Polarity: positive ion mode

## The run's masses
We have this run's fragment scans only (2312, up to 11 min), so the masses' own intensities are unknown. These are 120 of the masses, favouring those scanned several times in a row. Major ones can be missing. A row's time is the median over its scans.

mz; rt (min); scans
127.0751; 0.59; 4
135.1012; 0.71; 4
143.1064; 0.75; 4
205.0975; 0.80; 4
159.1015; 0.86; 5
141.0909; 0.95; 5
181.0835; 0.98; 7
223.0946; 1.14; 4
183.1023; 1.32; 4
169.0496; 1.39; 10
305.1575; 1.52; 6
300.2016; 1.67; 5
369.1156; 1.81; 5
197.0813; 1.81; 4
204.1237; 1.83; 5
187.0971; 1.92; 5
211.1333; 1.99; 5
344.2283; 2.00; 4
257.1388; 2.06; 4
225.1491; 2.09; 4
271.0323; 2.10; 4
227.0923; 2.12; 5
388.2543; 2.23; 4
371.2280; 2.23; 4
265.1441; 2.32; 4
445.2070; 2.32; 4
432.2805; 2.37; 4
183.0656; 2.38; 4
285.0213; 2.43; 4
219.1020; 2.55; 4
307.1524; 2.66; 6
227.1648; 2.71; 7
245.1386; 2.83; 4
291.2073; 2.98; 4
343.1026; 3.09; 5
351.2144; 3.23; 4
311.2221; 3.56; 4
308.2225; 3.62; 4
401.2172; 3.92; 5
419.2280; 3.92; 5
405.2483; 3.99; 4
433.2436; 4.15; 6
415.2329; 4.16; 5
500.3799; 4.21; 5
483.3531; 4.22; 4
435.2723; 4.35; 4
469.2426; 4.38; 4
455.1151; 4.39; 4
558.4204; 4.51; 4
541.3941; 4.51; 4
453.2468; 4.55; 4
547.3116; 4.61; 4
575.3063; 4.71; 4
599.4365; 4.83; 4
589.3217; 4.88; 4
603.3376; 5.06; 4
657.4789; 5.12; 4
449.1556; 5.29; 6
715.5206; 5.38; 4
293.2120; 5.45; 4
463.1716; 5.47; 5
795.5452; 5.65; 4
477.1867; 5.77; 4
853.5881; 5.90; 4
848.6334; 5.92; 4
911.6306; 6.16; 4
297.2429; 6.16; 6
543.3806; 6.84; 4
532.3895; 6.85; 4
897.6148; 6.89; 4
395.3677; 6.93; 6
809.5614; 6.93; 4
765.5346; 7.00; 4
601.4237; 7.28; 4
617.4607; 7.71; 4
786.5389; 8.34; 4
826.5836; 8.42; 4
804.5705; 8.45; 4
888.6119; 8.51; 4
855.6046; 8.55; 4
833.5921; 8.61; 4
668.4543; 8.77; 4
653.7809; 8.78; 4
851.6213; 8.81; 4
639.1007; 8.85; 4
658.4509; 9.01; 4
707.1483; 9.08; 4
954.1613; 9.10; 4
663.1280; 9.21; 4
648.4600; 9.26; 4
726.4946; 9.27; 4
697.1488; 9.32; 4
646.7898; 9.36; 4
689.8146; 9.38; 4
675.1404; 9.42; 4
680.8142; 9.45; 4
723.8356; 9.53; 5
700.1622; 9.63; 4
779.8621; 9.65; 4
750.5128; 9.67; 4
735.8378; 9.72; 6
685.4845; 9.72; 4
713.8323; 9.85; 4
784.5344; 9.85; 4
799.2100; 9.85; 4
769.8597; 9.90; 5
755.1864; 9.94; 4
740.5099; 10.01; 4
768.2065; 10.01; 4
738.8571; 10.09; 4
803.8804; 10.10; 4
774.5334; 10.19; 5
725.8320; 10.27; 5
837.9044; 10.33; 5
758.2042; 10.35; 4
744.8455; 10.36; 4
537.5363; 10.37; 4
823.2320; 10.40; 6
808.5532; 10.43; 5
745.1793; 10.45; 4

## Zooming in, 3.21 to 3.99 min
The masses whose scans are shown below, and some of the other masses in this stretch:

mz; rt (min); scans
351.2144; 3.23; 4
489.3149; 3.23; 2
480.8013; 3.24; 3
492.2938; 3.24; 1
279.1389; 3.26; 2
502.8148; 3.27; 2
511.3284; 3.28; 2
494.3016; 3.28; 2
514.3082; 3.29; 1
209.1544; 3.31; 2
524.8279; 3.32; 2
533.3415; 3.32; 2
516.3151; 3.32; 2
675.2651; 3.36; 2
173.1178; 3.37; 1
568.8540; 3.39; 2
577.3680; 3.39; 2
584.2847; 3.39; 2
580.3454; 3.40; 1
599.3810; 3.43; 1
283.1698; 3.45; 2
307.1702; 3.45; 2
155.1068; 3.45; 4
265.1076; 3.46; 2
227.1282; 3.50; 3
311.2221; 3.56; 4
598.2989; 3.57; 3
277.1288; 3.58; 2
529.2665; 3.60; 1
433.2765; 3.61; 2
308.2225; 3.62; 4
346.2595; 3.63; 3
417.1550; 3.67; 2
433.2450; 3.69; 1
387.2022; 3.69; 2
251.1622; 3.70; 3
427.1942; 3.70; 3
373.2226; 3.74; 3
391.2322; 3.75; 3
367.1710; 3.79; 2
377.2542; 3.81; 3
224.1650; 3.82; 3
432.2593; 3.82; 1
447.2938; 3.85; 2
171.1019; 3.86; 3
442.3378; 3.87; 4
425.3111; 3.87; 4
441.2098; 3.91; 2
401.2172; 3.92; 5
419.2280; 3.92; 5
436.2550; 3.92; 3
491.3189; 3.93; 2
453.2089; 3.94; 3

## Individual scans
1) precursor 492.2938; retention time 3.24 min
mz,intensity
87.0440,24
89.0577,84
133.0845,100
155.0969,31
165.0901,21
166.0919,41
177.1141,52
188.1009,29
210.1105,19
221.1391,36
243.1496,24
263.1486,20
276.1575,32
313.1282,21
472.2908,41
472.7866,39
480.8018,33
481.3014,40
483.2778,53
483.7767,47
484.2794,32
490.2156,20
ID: Low-mass fragments fit 87.0440 C4H7O2+.

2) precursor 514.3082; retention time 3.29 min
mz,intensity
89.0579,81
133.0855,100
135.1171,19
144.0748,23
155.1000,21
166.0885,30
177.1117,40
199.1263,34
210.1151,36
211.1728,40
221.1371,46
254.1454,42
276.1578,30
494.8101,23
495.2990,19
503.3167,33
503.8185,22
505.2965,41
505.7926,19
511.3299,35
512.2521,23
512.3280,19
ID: Low-mass fragments fit 135.1171 C10H15+, 133.0855 C6H13O3+.

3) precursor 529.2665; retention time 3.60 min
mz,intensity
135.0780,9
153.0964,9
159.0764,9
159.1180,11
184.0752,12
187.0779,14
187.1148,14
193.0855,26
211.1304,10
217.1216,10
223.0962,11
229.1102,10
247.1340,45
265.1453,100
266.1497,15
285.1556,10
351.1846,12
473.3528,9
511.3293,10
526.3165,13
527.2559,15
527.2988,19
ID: Low-mass fragments fit 159.0764 C6H11N2O3+.

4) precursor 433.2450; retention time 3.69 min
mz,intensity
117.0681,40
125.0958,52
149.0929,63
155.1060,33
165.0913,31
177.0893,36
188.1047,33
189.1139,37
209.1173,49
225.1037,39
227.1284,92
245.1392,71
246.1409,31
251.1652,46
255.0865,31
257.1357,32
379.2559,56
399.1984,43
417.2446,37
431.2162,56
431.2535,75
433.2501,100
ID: Low-mass fragments fit 165.0913 C10H13O2+, 125.0958 C8H13O+.

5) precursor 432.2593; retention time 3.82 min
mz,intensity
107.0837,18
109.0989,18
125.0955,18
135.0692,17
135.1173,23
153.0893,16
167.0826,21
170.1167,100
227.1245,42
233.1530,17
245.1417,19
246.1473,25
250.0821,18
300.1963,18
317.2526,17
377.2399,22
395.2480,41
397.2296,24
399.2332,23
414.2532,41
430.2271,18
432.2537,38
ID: Low-mass fragments fit 135.1173 C10H15+.

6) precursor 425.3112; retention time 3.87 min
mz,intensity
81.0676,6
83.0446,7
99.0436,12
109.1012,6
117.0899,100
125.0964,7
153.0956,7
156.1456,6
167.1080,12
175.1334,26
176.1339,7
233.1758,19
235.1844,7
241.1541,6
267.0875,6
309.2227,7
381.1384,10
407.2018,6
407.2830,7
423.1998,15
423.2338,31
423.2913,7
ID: Likely PPG (7), CC(O)COC(C)COC(C)COC(C)COC(C)COC(C)COC(C)CO (C21H44O8, [M+H]+). Class: Organooxygen compounds.
Fragment ions: 175.1334: C9H19O3+; 125.0964: C8H13O+; 117.0899: C6H13O2+; 109.1012: C8H13+; 99.0436: C5H7O2+
Chance of each structure for C21H44O8 [M+H]+: PPG (7), CC(O)COC(C)COC(C)COC(C)COC(C)COC(C)COC(C)CO 0.79; none of these 0.21

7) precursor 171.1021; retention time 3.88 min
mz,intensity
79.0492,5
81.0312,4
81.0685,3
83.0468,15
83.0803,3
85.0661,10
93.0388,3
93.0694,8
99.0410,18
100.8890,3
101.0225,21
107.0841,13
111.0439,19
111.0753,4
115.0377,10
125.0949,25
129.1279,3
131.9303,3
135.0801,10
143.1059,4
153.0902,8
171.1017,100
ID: Ion formula C9H15O3+; adduct and structure open. A better scan would help confirm this.

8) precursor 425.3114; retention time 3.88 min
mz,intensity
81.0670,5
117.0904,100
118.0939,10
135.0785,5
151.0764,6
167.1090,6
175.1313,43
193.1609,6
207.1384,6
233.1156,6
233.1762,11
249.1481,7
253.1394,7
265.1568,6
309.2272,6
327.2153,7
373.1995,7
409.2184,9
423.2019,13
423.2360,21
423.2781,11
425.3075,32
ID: Likely PPG (7), CC(O)COC(C)COC(C)COC(C)COC(C)COC(C)COC(C)CO (C21H44O8, [M+H]+). Class: Organooxygen compounds.
Fragment ions: 425.3075: C21H45O8+ precursor; 327.2153: C18H31O5+; 309.2272: C15H33O6+; 207.1384: C13H19O2+; 117.0904: C6H13O2+
Chance of each structure for C21H44O8 [M+H]+: PPG (7), CC(O)COC(C)COC(C)COC(C)COC(C)COC(C)COC(C)CO 0.83; none of these 0.17

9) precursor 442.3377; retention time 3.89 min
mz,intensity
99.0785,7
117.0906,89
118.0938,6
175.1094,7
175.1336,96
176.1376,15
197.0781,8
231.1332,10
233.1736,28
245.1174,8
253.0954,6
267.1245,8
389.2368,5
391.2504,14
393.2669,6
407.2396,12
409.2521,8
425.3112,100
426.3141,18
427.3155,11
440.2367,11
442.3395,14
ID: Elutes with scan 6, and together they fit one molecule, C21H44O8, as [M+H]+ there and [M+NH4]+ here. Tentatively PPG (7), CC(O)COC(C)COC(C)COC(C)COC(C)COC(C)COC(C)CO or a related isomer (C21H44O8, [M+NH4]+). A better scan would help confirm this.
Fragment ions: 442.3395: C21H48NO8+ precursor; 425.3112: C21H45O8+ (NH3 lost); 233.1736: C12H25O4+; 117.0906: C6H13O2+
Chance of each structure for C21H44O8 [M+NH4]+: PPG (7), CC(O)COC(C)COC(C)COC(C)COC(C)COC(C)COC(C)CO 0.37; CC(O)COCC(C)OCC(C)OCC(C)OCC(C)OCC(C)OCC(C)O 0.04; none of these 0.59

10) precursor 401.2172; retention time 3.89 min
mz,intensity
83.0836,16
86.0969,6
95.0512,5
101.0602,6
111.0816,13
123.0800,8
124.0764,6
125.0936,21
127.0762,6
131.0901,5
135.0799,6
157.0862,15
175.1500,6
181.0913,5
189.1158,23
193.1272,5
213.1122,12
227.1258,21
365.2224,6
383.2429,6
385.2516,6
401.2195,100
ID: Low-mass fragments fit 157.0862 C8H13O3+, 123.0800 C8H11O+, 101.0602 C5H9O2+, 86.0969 C5H12N+.

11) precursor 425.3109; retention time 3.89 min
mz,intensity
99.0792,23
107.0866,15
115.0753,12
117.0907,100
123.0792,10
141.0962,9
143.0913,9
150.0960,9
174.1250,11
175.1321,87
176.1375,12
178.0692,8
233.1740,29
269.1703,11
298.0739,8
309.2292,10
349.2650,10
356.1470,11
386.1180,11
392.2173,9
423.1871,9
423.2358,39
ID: Likely PPG (7), CC(O)COC(C)COC(C)COC(C)COC(C)COC(C)COC(C)CO (C21H44O8, [M+H]+). Class: Organooxygen compounds.
Fragment ions: 233.1740: C12H25O4+; 175.1321: C9H19O3+; 123.0792: C8H11O+; 117.0907: C6H13O2+; 115.0753: C6H11O2+
Chance of each structure for C21H44O8 [M+H]+: PPG (7), CC(O)COC(C)COC(C)COC(C)COC(C)COC(C)COC(C)CO 0.83; none of these 0.17

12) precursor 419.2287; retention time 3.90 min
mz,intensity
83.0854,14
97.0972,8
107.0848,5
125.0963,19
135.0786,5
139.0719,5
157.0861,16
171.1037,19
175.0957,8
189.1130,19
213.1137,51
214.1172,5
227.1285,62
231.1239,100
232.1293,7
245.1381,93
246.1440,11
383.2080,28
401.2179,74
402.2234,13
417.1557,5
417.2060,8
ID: Ion formula C20H35O9+; adduct and structure open.

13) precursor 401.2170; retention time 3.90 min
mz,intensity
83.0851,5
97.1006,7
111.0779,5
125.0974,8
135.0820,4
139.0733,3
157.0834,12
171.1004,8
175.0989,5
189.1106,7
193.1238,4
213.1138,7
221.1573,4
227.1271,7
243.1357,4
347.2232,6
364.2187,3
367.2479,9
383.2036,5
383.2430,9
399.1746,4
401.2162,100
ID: Ion formula probably C20H33O8+.

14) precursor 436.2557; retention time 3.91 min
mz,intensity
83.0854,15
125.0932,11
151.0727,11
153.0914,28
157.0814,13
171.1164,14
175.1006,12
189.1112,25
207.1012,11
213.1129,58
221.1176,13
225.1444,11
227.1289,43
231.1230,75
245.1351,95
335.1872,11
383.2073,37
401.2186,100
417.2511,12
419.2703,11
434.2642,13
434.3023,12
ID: Ion formula probably C21H34N5O5+. This ion alone may not settle the call.
Fragment ions: 401.2186: C21H29N4O4+ (H2O + NH3 lost); 383.2073: C21H27N4O3+ (2 H2O + NH3 lost); 335.1872: C20H23N4O+; 227.1289: C13H15N4+; 225.1444: C8H21N2O5+; 221.1176: C13H17O3+; 213.1129: C12H13N4+; 207.1012: C12H15O3+; 189.1112: C9H17O4+; 171.1164: C13H15+; 153.0914: C9H13O2+; 83.0854: C6H11+

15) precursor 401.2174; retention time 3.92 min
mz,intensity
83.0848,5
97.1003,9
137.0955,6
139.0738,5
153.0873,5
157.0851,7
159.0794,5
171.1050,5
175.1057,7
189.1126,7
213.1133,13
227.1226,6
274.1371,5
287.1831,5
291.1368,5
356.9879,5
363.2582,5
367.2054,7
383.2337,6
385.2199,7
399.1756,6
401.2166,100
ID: Ion formula probably C20H33O8+. A better scan would help confirm this.

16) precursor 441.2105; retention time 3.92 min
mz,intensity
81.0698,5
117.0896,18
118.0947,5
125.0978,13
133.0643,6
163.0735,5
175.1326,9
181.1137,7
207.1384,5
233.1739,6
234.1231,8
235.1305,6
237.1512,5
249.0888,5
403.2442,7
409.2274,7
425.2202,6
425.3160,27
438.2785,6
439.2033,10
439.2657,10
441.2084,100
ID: Ion formula probably C20H34NaO9+. This ion alone may not settle the call.

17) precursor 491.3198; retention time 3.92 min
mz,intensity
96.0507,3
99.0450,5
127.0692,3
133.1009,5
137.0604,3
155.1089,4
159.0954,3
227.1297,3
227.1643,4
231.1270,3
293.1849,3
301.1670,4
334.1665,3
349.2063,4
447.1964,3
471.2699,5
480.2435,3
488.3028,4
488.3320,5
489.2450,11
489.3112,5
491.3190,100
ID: Low-mass fragments fit 133.1009 C10H13+.

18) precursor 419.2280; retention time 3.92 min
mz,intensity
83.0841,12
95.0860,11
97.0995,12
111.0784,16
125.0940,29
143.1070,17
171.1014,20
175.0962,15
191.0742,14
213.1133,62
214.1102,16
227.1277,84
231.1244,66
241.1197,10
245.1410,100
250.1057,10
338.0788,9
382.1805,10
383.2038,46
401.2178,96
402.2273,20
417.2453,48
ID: Ion formula probably C21H31N4O5+. A better scan would help confirm this.
Fragment ions: 402.2273: C21H30N4O4+•; 401.2178: C21H29N4O4+ (H2O lost); 250.1057: C11H14N4O3+•; 245.1410: C15H19NO2+•; 241.1197: C14H15N3O+•; 231.1244: C12H15N4O+; 214.1102: C13H14N2O+•; 213.1133: C12H13N4+; 175.0962: C8H15O4+; 171.1014: C9H15O3+; 143.1070: C8H15O2+; 95.0860: C7H11+

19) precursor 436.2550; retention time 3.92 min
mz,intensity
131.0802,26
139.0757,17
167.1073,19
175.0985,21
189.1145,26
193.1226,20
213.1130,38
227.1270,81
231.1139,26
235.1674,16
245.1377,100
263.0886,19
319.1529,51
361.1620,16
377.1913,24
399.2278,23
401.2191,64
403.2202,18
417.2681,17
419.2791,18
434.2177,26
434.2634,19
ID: Ion formula C20H38NO9+; adduct and structure open. A better scan would help confirm this.

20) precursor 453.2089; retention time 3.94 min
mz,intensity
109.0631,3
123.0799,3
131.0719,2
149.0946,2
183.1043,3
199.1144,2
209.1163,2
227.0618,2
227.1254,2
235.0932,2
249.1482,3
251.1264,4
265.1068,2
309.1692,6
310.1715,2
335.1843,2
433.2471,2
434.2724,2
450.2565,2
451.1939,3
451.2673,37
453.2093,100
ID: Ion formula probably C21H34NaO9+. This ion alone may not settle the call.

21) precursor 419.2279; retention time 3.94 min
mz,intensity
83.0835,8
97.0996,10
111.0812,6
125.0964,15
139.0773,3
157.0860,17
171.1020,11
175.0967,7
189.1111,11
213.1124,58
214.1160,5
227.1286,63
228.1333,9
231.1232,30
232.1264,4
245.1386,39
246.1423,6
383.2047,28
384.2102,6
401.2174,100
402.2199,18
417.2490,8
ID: Ion formula probably C20H35O9+.
Fragment ions: 401.2174: C20H33O8+ (H2O lost); 383.2047: C20H31O7+ (2 H2O lost); 245.1386: C12H21O5+; 231.1232: C11H19O5+; 213.1124: C11H17O4+; 189.1111: C9H17O4+; 175.0967: C8H15O4+; 171.1020: C9H15O3+; 157.0860: C8H13O3+; 125.0964: C8H13O+; 111.0812: C7H11O+

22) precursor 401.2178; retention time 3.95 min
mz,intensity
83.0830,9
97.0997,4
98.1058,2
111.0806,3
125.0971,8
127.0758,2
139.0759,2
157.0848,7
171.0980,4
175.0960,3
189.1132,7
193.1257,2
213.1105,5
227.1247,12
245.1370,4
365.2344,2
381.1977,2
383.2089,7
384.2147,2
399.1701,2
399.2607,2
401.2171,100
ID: Ion formula probably C20H33O8+. A better scan would help confirm this.

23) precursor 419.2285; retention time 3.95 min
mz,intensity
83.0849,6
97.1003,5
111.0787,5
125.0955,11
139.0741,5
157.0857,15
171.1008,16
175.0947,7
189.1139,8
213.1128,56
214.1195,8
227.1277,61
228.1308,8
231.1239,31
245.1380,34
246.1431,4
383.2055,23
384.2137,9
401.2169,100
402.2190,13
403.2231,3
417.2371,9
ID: Ion formula probably C20H35O9+.
Fragment ions: 401.2169: C20H33O8+ (H2O lost); 383.2055: C20H31O7+ (2 H2O lost); 245.1380: C12H21O5+; 227.1277: C12H19O4+; 171.1008: C9H15O3+; 157.0857: C8H13O3+; 139.0741: C8H11O2+; 125.0955: C8H13O+; 97.1003: C7H13+; 83.0849: C6H11+

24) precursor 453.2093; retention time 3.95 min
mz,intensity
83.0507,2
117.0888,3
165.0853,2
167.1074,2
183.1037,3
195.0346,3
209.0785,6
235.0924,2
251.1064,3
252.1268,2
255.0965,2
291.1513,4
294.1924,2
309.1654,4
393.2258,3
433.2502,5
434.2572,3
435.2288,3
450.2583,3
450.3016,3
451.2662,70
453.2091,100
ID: Ion formula probably C21H34NaO9+. This ion alone may not settle the call.

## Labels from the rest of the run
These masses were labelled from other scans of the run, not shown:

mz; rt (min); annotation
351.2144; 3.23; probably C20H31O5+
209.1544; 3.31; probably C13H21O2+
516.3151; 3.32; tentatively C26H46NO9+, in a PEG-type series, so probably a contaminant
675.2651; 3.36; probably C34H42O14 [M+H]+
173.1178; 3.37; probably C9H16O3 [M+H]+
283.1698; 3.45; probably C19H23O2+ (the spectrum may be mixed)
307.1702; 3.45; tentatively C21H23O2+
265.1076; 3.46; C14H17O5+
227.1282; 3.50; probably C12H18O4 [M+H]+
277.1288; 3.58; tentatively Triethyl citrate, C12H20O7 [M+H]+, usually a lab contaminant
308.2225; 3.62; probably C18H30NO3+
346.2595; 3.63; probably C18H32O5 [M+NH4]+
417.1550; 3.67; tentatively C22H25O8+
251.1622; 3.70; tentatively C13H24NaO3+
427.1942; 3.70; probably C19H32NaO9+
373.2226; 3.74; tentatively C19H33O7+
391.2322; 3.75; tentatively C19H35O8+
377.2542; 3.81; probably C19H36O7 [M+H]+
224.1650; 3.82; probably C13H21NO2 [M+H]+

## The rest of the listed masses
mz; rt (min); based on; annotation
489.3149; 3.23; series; probably a PEG-type polymer or detergent, one of a series with steps of C2H4O
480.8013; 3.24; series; probably a PEG-type polymer or detergent, one of a series with steps of C2H4O
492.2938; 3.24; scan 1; unassigned
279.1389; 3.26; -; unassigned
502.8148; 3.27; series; probably a PEG-type polymer or detergent, one of a series with steps of C2H4O
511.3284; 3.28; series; probably a PEG-type polymer or detergent, one of a series with steps of C2H4O
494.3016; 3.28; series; probably a PEG-type polymer or detergent, one of a series with steps of C2H4O
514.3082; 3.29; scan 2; unassigned
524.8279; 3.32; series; probably a PEG-type polymer or detergent, one of a series with steps of C2H4O
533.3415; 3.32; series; probably a PEG-type polymer or detergent, one of a series with steps of C2H4O
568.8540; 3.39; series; probably a PEG-type polymer or detergent, one of a series with steps of C2H4O
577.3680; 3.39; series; probably a PEG-type polymer or detergent, one of a series with steps of C2H4O
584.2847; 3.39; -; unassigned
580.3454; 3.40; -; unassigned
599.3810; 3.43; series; probably a PEG-type polymer or detergent, one of a series with steps of C2H4O
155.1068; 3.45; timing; probably [M+H-H2O]+ of the molecule that gives 173.1178 (C9H16O3)
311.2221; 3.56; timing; probably [M+H-H2O]+ of the molecule that gives 346.2595 (C18H32O5)
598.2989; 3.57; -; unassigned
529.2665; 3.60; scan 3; unassigned
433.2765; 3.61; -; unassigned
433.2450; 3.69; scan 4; unassigned
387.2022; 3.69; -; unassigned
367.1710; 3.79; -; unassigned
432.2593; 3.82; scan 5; unassigned
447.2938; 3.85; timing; probably [M+Na]+ of the molecule that gives 425.3111 (likely PPG (7)), usually a lab contaminant
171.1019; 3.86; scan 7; probably C9H15O3+
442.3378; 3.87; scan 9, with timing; probably [M+NH4]+ of the molecule that gives 425.3111 (likely PPG (7)), usually a lab contaminant
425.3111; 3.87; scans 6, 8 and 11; likely PPG (7), C21H44O8 [M+H]+, usually a lab contaminant
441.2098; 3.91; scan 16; tentatively C20H34NaO9+
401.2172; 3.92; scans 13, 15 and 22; tentatively C20H33O8+
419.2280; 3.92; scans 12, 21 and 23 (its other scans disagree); probably C20H35O9+
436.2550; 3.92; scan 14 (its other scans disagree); tentatively C21H34N5O5+
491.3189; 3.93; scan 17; unassigned
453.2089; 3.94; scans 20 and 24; tentatively C21H34NaO9+

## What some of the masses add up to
- At 3.37 min, 2 masses probably come from one molecule, C9H16O3: 173.1178 [M+H]+ and 155.1068 [M+H-H2O]+.
- At 3.63 min, 2 masses probably come from one molecule, C18H32O5: 346.2595 [M+NH4]+ and 311.2221 [M+H-H2O]+.
- At 3.87 min, 3 masses probably come from one molecule, likely PPG (7) (C21H44O8), usually a lab contaminant: 425.3111 [M+H]+, 447.2938 [M+Na]+ and 442.3378 [M+NH4]+.